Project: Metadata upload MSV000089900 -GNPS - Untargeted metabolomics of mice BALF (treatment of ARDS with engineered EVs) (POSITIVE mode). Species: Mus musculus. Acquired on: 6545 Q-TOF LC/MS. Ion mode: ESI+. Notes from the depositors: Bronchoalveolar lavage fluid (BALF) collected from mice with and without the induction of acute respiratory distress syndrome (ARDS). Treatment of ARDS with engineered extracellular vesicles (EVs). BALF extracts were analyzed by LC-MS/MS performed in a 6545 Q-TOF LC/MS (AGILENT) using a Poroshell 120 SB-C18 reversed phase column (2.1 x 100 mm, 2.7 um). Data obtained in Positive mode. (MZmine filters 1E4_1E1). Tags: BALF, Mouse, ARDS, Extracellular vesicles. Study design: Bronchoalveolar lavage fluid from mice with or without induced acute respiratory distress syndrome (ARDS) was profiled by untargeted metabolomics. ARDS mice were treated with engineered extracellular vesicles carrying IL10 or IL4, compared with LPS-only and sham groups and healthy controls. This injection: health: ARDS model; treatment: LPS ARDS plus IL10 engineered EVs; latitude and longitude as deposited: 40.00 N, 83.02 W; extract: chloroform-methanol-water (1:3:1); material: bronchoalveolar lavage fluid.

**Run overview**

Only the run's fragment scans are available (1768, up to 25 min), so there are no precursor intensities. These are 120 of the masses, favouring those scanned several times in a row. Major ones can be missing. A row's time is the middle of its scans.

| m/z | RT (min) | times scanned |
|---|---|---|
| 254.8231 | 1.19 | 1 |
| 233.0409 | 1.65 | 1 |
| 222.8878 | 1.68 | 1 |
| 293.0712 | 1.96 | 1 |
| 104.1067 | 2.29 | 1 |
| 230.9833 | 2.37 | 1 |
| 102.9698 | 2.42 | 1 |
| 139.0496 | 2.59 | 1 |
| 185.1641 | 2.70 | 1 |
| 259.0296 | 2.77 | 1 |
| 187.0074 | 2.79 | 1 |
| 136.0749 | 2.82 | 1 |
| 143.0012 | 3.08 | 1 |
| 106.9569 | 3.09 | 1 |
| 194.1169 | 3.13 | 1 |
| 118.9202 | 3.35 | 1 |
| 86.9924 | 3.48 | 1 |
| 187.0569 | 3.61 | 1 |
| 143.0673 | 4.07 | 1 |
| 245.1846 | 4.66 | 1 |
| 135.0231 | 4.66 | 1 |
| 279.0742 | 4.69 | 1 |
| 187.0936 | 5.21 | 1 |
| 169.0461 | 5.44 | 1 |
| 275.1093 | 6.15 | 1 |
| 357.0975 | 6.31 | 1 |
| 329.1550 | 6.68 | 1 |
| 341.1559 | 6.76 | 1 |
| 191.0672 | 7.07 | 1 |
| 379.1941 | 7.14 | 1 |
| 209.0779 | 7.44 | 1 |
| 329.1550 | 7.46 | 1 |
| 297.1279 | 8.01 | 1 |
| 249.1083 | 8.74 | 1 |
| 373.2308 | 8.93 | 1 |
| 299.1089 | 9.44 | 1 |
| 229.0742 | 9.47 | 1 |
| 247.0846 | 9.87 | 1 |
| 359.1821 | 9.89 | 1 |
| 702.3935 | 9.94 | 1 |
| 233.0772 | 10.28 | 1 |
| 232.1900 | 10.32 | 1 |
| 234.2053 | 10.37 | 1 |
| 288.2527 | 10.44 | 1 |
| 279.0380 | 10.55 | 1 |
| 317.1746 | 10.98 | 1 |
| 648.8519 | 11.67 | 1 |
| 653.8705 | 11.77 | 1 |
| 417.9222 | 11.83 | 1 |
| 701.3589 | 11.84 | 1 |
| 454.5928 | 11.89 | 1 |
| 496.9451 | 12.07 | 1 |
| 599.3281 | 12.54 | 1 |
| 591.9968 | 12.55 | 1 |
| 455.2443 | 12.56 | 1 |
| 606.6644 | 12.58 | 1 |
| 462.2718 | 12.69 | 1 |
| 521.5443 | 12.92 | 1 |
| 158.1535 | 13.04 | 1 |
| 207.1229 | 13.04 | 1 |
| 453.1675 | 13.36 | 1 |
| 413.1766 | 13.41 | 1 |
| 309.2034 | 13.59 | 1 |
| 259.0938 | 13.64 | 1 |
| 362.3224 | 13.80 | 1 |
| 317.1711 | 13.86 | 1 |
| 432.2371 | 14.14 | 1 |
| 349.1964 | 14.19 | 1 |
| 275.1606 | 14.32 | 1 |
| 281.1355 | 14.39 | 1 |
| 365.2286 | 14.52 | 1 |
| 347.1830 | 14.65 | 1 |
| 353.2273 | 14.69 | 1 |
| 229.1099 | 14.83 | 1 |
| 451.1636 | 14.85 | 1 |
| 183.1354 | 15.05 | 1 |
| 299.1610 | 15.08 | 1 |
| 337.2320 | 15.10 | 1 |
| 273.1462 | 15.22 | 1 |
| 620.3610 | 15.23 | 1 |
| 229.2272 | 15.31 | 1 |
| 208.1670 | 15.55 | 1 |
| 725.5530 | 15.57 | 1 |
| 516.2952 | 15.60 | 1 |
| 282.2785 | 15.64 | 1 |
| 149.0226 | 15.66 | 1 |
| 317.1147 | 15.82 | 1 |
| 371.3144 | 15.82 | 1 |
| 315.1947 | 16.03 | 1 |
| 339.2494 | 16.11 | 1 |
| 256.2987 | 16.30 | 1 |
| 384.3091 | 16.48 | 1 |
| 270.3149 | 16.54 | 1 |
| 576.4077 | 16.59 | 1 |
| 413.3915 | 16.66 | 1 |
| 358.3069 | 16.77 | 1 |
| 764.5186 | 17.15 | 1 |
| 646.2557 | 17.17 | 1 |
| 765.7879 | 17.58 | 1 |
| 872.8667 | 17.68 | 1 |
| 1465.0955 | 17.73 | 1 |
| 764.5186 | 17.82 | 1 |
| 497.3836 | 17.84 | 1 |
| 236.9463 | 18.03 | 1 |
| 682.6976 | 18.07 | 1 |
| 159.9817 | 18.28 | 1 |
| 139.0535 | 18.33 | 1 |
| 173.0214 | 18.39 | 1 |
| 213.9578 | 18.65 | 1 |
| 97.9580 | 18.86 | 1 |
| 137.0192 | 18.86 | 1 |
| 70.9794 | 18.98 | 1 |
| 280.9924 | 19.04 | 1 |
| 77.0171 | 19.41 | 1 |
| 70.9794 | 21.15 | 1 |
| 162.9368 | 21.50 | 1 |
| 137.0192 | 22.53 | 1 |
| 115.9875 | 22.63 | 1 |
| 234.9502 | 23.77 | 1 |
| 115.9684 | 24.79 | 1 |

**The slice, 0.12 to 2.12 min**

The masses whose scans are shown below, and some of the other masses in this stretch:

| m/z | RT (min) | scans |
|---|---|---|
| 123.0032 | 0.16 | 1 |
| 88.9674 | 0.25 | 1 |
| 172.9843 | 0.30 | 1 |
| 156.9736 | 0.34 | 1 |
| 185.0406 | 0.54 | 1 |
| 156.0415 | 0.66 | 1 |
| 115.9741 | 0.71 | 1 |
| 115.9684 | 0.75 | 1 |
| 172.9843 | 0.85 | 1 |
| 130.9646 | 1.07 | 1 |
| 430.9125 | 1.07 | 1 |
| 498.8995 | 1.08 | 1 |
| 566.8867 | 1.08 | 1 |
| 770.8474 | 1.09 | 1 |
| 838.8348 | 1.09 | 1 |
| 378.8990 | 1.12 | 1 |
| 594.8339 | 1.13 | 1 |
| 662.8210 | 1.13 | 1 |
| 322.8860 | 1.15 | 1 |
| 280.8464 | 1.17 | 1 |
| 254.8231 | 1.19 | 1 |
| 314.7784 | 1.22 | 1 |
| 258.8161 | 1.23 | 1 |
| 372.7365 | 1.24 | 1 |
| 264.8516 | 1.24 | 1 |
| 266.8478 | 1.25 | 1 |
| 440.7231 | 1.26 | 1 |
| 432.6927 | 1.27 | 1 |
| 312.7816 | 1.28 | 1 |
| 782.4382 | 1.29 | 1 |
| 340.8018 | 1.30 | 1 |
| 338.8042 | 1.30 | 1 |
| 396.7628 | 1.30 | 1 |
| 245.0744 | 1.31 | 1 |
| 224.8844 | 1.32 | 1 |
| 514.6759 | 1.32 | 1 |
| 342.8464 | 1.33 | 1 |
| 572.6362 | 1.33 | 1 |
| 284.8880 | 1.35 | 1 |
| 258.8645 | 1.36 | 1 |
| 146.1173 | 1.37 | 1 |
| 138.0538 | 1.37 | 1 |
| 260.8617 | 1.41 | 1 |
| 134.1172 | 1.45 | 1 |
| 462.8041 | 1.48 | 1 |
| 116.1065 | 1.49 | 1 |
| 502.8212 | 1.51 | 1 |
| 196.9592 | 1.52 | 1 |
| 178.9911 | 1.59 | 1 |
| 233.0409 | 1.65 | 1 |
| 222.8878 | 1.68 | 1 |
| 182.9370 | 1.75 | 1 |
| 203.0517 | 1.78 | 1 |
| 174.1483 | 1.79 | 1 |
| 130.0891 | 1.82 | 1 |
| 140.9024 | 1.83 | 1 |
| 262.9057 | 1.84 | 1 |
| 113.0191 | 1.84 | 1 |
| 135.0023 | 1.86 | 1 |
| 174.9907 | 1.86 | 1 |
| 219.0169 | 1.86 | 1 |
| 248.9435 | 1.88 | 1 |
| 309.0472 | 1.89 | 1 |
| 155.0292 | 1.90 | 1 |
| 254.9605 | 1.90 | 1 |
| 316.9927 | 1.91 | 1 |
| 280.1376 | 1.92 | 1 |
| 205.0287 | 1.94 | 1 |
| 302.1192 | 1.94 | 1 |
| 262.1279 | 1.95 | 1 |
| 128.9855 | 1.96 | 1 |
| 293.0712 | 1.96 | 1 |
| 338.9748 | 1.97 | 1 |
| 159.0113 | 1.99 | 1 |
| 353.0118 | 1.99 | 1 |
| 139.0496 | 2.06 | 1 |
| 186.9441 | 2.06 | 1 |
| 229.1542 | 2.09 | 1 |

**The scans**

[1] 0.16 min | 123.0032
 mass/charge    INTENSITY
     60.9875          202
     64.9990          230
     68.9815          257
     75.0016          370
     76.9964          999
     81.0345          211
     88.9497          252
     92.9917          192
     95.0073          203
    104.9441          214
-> Neutral losses: CO to 95.0073, CH2O to 92.9917, CH2O2 to 76.9964. Formula: undetermined. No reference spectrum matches.

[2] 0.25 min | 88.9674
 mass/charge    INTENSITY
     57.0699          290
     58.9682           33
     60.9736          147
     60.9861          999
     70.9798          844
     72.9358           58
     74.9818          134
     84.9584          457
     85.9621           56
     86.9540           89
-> Reads as inorganic or metal-containing ion. Estimated probability 0.80.

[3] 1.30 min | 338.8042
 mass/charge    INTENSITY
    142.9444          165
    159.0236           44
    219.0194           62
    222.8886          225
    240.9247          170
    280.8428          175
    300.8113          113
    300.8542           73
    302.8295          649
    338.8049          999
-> Reads as inorganic or metal-containing ion. Estimated probability 0.80.

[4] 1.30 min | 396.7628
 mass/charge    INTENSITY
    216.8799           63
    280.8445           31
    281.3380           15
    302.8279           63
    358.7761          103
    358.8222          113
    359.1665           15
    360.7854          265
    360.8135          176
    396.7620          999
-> Reads as inorganic or metal-containing ion. Estimated probability 0.80.

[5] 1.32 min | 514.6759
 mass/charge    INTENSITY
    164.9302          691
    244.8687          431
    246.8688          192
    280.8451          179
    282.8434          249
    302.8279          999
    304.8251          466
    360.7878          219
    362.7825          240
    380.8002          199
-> Reads as inorganic or metal-containing ion. Estimated probability 0.80.

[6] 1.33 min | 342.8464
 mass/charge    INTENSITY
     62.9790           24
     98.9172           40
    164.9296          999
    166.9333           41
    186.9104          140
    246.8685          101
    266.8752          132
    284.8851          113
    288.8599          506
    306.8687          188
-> Reads as inorganic or metal-containing ion. Estimated probability 0.80.

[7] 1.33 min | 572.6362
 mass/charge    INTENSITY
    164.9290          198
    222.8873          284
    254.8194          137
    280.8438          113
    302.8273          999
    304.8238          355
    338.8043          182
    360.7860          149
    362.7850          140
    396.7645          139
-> Reads as inorganic or metal-containing ion. Estimated probability 0.80.

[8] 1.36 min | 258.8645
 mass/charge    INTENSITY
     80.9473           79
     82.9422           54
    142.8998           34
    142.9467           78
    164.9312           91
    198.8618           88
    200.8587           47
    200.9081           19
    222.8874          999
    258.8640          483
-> Reads as inorganic or metal-containing ion. Estimated probability 0.80.

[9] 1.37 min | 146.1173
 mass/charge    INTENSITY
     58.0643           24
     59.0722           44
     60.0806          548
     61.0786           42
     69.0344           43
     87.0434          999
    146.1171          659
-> Tentatively Deoxycarnitine, C[N+](C)(C)CCCC(=O)O (C7H16NO2, [M]+). Estimated probability 0.67.
Peak formulas, by exact mass:
- 60.0806 = C3H10N+
- 69.0344 = C4H5O+
- 87.0434 = C4H7O2+
- 146.1171 = precursor
Ranked candidates for C7H16NO2 [M]+:
- Deoxycarnitine, C[N+](C)(C)CCCC(=O)O: 67%
- Acetylcholine, CC(=O)OCC[N+](C)(C)C: 16%
- other: 17%

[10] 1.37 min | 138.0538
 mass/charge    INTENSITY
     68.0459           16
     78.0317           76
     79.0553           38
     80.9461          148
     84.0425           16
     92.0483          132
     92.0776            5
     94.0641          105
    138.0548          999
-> Tentative composition C7H8NO2+. This scan alone may not settle the call. Estimated probability 0.64.
Peak formulas, by exact mass:
- 78.0317 = C5H4N+
- 79.0553 = C6H7+
- 84.0425 = C4H6NO+
- 92.0483 = C6H6N+
- 94.0641 = C6H8N+
- 138.0548 = precursor

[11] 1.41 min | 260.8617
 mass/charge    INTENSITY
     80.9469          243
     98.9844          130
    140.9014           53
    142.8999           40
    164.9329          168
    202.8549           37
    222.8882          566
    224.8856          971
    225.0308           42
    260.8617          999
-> Reads as inorganic or metal-containing ion. Estimated probability 0.80.

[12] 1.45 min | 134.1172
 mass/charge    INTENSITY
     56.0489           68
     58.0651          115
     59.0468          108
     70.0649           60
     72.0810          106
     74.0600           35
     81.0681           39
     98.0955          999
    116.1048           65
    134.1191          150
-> Formula C6H15NO2, ion [M+H]+. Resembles Diisopropanolamine (CC(O)CNCC(C)O) but not peak for peak; possibly an isomer.
Peak formulas, by exact mass:
- 56.0489 = C3H6N+
- 58.0651 = C3H8N+
- 70.0649 = C4H8N+
- 81.0681 = C6H9+
- 98.0955 = C6H12N+
- 116.1048 = C6H14NO+

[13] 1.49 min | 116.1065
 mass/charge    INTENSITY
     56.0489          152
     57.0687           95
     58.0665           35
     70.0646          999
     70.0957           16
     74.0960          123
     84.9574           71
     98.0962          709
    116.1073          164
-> Appears at about the same time as scan 12, and together they fit one molecule, C6H15NO2, as [M+H]+ there and [M+H-H2O]+ here. So this ion is probably C6H14NO+.
Peak formulas, by exact mass:
- 56.0489 = C3H6N+
- 57.0687 = C4H9+
- 70.0646 = C4H8N+
- 74.0960 = C4H12N+
- 98.0962 = C6H12N+
- 116.1073 = precursor

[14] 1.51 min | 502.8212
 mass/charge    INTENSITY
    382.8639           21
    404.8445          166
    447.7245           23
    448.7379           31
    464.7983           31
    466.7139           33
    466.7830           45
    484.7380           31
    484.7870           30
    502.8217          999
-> Reads as inorganic or metal-containing ion. This scan alone may not settle the call. Estimated probability 0.65.

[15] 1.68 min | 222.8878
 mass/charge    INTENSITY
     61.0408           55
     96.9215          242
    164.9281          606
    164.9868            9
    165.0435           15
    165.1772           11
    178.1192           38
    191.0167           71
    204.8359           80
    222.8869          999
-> Reads as inorganic or metal-containing ion. This scan alone may not settle the call. Estimated probability 0.76.

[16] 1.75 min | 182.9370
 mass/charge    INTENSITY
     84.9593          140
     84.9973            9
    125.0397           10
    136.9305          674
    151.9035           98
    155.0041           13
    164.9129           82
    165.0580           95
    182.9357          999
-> Tentative composition C5H2ClNaO2P+. This scan alone may not settle the call. Estimated probability 0.84.

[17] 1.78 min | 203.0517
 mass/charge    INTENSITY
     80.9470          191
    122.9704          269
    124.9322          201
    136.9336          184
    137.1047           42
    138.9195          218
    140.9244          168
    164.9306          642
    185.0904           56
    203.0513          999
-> Reads as inorganic or metal-containing ion. This scan alone may not settle the call. Estimated probability 0.76.

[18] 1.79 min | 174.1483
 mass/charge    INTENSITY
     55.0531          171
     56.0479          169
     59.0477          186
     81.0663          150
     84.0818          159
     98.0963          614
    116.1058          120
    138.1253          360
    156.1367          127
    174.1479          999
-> Ion formula C9H20NO2+; adduct and structure open. Estimated probability 1.00.
Peak formulas, by exact mass:
- 55.0531 = C4H7+
- 56.0479 = C3H6N+
- 59.0477 = C3H7O+
- 84.0818 = C5H10N+
- 98.0963 = C6H12N+
- 116.1058 = C6H14NO+
- 138.1253 = C9H16N+
- 156.1367 = C9H18NO+
- 174.1479 = precursor

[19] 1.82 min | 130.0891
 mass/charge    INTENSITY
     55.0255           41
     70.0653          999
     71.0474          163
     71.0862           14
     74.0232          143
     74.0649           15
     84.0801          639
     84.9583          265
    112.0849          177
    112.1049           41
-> Formula: undetermined. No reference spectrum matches.

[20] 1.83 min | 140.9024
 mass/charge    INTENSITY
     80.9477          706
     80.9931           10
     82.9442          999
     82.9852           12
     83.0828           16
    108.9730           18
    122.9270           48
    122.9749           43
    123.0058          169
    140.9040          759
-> Tentatively Chloroform, ClC(Cl)Cl (CHCl3, [M+Na]+). This scan alone may not settle the call. Estimated probability 0.69.
Peak formulas, by exact mass:
- 82.9442 = CHCl2+
- 140.9040 = precursor
Ranked candidates for CHCl3 [M+Na]+:
- Chloroform, ClC(Cl)Cl: 69%
- other: 31%

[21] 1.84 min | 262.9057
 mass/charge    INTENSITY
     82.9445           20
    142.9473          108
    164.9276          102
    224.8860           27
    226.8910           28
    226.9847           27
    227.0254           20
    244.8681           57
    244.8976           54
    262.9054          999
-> Reads as inorganic or metal-containing ion. This scan alone may not settle the call. Estimated probability 0.78.

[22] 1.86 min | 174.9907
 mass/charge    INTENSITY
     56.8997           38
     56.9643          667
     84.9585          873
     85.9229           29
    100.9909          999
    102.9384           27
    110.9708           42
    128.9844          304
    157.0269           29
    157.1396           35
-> Reads as inorganic or metal-containing ion. Estimated probability 0.80.

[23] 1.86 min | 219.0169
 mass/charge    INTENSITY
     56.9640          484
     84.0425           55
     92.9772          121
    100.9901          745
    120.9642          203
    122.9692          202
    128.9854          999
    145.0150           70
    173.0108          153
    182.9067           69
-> Probably not a sample metabolite as such: calcium adduct ion, CaC6H11O6+. Estimated probability 0.86.

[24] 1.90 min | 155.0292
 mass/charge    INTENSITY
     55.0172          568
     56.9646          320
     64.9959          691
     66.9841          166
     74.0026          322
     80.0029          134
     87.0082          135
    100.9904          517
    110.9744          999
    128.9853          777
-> Formula: undetermined. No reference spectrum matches.

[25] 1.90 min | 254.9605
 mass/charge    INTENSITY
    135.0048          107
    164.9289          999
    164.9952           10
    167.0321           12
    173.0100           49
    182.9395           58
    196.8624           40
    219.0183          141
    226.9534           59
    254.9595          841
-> Reads as inorganic or metal-containing ion. Estimated probability 0.80.

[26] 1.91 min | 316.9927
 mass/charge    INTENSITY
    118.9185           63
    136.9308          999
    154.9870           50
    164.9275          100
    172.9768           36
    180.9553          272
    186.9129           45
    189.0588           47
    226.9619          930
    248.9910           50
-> Reads as inorganic or metal-containing ion. Estimated probability 0.80.

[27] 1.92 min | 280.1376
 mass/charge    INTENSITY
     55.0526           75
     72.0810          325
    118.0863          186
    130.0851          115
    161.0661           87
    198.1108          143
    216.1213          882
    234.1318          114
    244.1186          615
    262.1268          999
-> C11H22NO7+; most likely C11H21NO7 as [M+H]+. No structure assigned. Estimated probability 0.97.
Peak formulas, by exact mass:
- 55.0526 = C4H7+
- 72.0810 = C4H10N+
- 118.0863 = C5H12NO2+
- 130.0851 = C6H12NO2+
- 198.1108 = C10H16NO3+
- 216.1213 = C10H18NO4+
- 234.1318 = C10H20NO5+
- 244.1186 = C11H18NO5+
- 262.1268 = C11H20NO6+
Ranked candidates for C11H21NO7 [M+H]+:
- N-(1-Deoxy-1-fructosyl)valine, CC(C)C(NCC1(O)OC(CO)C(O)C1O)C(=O)O: 15%
- CC(C)C(NCC(=O)C(O)C(O)C(O)CO)C(=O)O: 8%
- N-(1-deoxy-fructopyranos-1-yl)-valine betaine, CC(C)C(NCC1(O)OCC(O)C(O)C1O)C(=O)O: 7%
- other: 70%

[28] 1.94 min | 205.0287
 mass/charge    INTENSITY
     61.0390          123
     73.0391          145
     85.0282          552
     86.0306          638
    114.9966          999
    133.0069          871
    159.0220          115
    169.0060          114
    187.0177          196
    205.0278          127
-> Neutral losses: H2O to 187.0177, 2 H2O to 169.0060, CH2O2 to 159.0220. Formula: undetermined. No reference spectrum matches.

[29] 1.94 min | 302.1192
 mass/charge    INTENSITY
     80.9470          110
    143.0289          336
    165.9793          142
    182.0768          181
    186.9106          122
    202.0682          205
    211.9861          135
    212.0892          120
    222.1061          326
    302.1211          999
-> Appears at about the same time as scan 27, and the two masses fit one molecule, C11H21NO7, as [M+H]+ there and [M+Na]+ here. So this ion is probably C11H21NNaO7+.
Peak formulas, by exact mass:
- 143.0289 = C4H8NaO4+
- 182.0768 = C7H13NNaO3+
- 302.1211 = precursor
Ranked candidates for C11H21NO7 [M+Na]+:
- CC(C)C(NC(C=O)C(O)C(O)C(O)CO)C(=O)O: 8%
- O=CC(NCCCCC(=O)O)C(O)C(O)C(O)CO: 3%
- CC(C)C(NCC(=O)C(O)C(O)C(O)CO)C(=O)O: 3%
- other: 86%

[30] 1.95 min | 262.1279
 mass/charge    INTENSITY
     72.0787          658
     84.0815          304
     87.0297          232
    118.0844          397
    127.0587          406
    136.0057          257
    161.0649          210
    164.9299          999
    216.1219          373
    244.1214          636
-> Comes out with scan 27, and together they fit one molecule, C11H21NO7, as [M+H]+ there and [M+H-H2O]+ here. Going by this scan only: Neutral losses: CH2O2 to 216.1219. Formula: undetermined. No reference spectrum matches.

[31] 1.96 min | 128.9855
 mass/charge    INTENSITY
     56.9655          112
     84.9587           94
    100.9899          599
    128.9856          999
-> Probably not a sample metabolite as such: calcium adduct ion, CaC3H5O3+. Estimated probability 0.59.

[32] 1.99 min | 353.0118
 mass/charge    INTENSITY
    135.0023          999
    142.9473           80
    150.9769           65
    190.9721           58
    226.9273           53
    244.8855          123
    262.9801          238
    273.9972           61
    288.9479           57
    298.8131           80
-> Reads as inorganic or metal-containing ion. Estimated probability 0.80.

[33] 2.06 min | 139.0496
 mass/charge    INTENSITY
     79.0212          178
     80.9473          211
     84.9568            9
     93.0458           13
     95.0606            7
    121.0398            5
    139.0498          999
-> C6H7N2O2+; most likely C6H6N2O2 as [M+H]+. No structure assigned.

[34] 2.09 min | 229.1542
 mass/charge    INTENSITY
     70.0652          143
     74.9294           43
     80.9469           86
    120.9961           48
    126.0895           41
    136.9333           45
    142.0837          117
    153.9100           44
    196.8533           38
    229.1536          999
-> Ion formula C11H21N2O3+; adduct and structure open. This scan alone may not settle the call.

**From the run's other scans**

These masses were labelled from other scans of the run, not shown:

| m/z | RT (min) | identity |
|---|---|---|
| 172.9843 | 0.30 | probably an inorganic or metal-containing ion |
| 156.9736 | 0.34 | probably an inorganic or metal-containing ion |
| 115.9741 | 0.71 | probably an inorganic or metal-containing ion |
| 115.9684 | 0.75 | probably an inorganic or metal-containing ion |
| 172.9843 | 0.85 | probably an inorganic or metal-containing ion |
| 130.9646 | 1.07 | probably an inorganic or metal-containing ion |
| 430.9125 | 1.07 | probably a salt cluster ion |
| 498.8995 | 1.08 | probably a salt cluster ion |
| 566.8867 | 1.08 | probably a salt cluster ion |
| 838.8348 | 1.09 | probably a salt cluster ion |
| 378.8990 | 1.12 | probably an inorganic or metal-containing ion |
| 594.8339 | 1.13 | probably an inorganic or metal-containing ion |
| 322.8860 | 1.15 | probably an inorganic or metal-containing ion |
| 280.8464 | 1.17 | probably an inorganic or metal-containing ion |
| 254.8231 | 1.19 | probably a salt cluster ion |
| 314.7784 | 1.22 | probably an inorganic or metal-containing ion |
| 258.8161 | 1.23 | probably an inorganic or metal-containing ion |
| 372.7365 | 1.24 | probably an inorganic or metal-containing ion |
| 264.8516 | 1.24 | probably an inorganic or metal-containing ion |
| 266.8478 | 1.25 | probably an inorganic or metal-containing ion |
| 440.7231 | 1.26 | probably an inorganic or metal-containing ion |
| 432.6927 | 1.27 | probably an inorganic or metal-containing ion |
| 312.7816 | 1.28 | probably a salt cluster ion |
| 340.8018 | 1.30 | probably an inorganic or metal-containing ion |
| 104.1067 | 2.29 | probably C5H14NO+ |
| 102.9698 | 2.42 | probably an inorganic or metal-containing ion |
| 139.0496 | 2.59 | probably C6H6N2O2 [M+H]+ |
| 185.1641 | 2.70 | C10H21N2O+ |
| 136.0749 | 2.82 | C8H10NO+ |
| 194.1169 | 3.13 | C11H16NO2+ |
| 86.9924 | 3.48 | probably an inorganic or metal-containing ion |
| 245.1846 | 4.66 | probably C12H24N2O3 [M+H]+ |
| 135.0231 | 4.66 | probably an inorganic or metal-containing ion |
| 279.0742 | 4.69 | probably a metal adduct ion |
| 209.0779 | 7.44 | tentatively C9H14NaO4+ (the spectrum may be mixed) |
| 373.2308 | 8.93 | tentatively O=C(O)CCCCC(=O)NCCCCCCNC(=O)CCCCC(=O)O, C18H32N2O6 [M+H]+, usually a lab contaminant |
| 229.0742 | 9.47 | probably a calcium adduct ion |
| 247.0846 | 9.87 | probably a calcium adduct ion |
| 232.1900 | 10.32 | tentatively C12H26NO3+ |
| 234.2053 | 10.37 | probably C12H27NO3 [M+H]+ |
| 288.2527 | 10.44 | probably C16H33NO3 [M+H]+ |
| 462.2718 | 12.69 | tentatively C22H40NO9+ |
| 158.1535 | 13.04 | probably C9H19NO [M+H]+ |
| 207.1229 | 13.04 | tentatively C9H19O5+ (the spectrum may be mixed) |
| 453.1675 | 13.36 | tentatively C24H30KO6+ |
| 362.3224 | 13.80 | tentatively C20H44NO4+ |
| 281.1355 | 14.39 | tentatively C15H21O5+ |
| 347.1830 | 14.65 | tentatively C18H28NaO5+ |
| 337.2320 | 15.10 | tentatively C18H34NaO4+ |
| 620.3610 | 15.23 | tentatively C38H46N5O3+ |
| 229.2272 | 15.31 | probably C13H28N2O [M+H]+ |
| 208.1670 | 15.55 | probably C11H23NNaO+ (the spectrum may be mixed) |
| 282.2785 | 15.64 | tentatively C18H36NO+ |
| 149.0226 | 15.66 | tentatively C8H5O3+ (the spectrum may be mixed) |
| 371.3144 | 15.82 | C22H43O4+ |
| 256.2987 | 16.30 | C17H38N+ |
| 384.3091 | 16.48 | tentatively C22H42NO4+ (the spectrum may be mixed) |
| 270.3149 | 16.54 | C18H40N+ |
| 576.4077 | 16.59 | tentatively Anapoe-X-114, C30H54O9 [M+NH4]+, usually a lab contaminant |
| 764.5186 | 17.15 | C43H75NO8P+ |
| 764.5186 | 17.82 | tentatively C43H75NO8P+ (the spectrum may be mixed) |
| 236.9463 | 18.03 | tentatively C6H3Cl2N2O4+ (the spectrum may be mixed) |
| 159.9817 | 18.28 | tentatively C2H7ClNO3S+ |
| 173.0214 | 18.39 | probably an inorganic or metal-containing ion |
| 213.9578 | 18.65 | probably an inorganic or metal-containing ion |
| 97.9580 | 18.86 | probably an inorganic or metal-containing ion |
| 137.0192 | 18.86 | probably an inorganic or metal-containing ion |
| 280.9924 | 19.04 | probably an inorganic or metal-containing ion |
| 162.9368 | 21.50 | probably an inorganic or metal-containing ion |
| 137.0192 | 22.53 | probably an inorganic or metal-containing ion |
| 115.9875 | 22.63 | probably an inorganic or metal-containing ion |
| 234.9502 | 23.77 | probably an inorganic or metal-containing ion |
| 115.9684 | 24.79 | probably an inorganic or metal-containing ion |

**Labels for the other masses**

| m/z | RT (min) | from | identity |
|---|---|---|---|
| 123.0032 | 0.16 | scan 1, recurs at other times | unknown (perhaps background, or a peak's tail) |
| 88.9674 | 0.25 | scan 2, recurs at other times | probably an inorganic or metal-containing ion (perhaps background, or a peak's tail) |
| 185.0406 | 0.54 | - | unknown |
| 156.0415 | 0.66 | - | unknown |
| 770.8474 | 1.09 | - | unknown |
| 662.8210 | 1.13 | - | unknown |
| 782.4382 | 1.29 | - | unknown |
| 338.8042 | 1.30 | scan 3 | probably an inorganic or metal-containing ion |
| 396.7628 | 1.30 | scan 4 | probably an inorganic or metal-containing ion |
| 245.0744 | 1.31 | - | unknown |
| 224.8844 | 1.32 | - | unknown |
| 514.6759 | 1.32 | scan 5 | probably an inorganic or metal-containing ion |
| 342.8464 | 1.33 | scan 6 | probably an inorganic or metal-containing ion |
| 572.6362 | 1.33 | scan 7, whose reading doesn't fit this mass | unknown |
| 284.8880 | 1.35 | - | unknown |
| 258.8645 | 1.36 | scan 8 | probably an inorganic or metal-containing ion |
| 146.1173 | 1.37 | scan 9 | tentatively Deoxycarnitine, C7H16NO2 [M]+ |
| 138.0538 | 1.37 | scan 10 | tentatively C7H8NO2+ |
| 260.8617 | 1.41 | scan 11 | probably an inorganic or metal-containing ion |
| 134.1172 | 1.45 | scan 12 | tentatively Diisopropanolamine or an isomer, C6H15NO2 [M+H]+, usually a lab contaminant |
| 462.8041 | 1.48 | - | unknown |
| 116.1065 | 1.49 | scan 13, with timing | probably [M+H-H2O]+ of the molecule that gives 134.1172 (tentatively Diisopropanolamine or an isomer), usually a lab contaminant |
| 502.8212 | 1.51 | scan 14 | probably an inorganic or metal-containing ion |
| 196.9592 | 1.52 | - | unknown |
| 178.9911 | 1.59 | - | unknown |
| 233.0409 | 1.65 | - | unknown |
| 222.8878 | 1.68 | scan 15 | probably an inorganic or metal-containing ion |
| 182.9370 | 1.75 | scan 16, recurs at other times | tentatively C5H2ClNaO2P+ (perhaps background, or a peak's tail) |
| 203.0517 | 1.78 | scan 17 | probably an inorganic or metal-containing ion |
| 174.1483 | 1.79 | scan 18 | C9H20NO2+ |
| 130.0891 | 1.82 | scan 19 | unknown |
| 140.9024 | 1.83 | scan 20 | tentatively Chloroform, CHCl3 [M+Na]+, usually a lab contaminant |
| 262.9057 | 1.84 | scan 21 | probably an inorganic or metal-containing ion |
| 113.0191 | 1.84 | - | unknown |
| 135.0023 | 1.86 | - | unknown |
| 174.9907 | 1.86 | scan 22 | probably an inorganic or metal-containing ion |
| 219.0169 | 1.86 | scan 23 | probably a calcium adduct ion |
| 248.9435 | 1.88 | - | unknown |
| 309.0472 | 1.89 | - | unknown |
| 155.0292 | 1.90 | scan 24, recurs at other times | unknown (perhaps background, or a peak's tail) |
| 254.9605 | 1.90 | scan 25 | probably an inorganic or metal-containing ion |
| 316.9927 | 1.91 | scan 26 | probably an inorganic or metal-containing ion |
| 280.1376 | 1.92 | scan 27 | probably C11H21NO7 [M+H]+ |
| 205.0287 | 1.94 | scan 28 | unknown |
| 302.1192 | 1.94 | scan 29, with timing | probably [M+Na]+ of the molecule that gives 280.1376 (C11H21NO7) |
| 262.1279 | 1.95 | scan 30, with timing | probably [M+H-H2O]+ of the molecule that gives 280.1376 (C11H21NO7) |
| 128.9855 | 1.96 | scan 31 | probably a calcium adduct ion |
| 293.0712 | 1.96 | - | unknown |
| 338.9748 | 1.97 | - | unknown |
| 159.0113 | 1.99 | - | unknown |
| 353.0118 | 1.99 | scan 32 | probably an inorganic or metal-containing ion |
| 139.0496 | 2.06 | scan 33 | probably C6H6N2O2 [M+H]+ |
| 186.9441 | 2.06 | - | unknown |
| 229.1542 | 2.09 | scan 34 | probably C11H21N2O3+ |
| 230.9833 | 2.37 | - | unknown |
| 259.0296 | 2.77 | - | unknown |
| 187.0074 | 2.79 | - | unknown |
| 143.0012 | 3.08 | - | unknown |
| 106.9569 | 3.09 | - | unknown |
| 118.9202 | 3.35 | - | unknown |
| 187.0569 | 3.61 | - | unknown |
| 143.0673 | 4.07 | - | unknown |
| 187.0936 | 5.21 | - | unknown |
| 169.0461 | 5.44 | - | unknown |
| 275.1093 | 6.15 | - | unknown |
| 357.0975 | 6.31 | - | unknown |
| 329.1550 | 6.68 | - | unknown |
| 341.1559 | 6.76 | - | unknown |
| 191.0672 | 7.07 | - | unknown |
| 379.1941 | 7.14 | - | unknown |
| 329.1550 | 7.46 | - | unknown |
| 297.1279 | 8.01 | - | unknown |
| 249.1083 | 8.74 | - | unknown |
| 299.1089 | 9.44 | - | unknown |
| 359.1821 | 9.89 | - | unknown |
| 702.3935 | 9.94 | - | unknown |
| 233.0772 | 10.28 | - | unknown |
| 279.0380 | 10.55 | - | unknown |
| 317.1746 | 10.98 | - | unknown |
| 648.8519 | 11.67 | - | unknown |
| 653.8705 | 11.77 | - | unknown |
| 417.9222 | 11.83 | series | likely a PEG-type polymer or detergent, in a series 44.026 Da apart in neutral mass |
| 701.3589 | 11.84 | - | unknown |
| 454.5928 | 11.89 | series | likely a PEG-type polymer or detergent, in a series 44.026 Da apart in neutral mass |
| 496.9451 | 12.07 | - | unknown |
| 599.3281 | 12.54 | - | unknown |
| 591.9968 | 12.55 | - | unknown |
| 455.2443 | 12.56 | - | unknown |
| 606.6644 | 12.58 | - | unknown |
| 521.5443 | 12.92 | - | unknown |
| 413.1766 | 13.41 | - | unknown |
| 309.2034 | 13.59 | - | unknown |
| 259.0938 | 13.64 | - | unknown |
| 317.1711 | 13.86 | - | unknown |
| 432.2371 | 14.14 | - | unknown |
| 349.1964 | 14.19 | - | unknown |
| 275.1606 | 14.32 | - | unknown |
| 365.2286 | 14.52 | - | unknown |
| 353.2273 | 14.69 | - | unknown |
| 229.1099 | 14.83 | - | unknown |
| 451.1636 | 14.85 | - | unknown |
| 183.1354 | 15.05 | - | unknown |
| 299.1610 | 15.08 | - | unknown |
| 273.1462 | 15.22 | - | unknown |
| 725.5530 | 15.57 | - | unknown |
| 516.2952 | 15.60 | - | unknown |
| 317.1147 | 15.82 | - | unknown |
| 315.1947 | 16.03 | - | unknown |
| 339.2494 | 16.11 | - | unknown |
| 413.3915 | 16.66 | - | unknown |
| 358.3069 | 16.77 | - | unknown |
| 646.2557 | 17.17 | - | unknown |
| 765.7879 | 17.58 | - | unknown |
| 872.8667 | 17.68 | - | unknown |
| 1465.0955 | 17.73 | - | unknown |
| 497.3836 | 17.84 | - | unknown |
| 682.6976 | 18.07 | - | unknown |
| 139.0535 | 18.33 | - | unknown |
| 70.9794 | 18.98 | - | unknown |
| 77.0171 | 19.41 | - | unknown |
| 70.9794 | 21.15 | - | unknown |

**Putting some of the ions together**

- At 1.45 min, 2 masses probably come from one molecule, tentatively Diisopropanolamine or an isomer (C6H15NO2), usually a lab contaminant: 134.1172 [M+H]+ and 116.1065 [M+H-H2O]+.
- At 1.92 min, 3 masses probably come from one molecule, C11H21NO7: 280.1376 [M+H]+, 302.1192 [M+Na]+ and 262.1279 [M+H-H2O]+.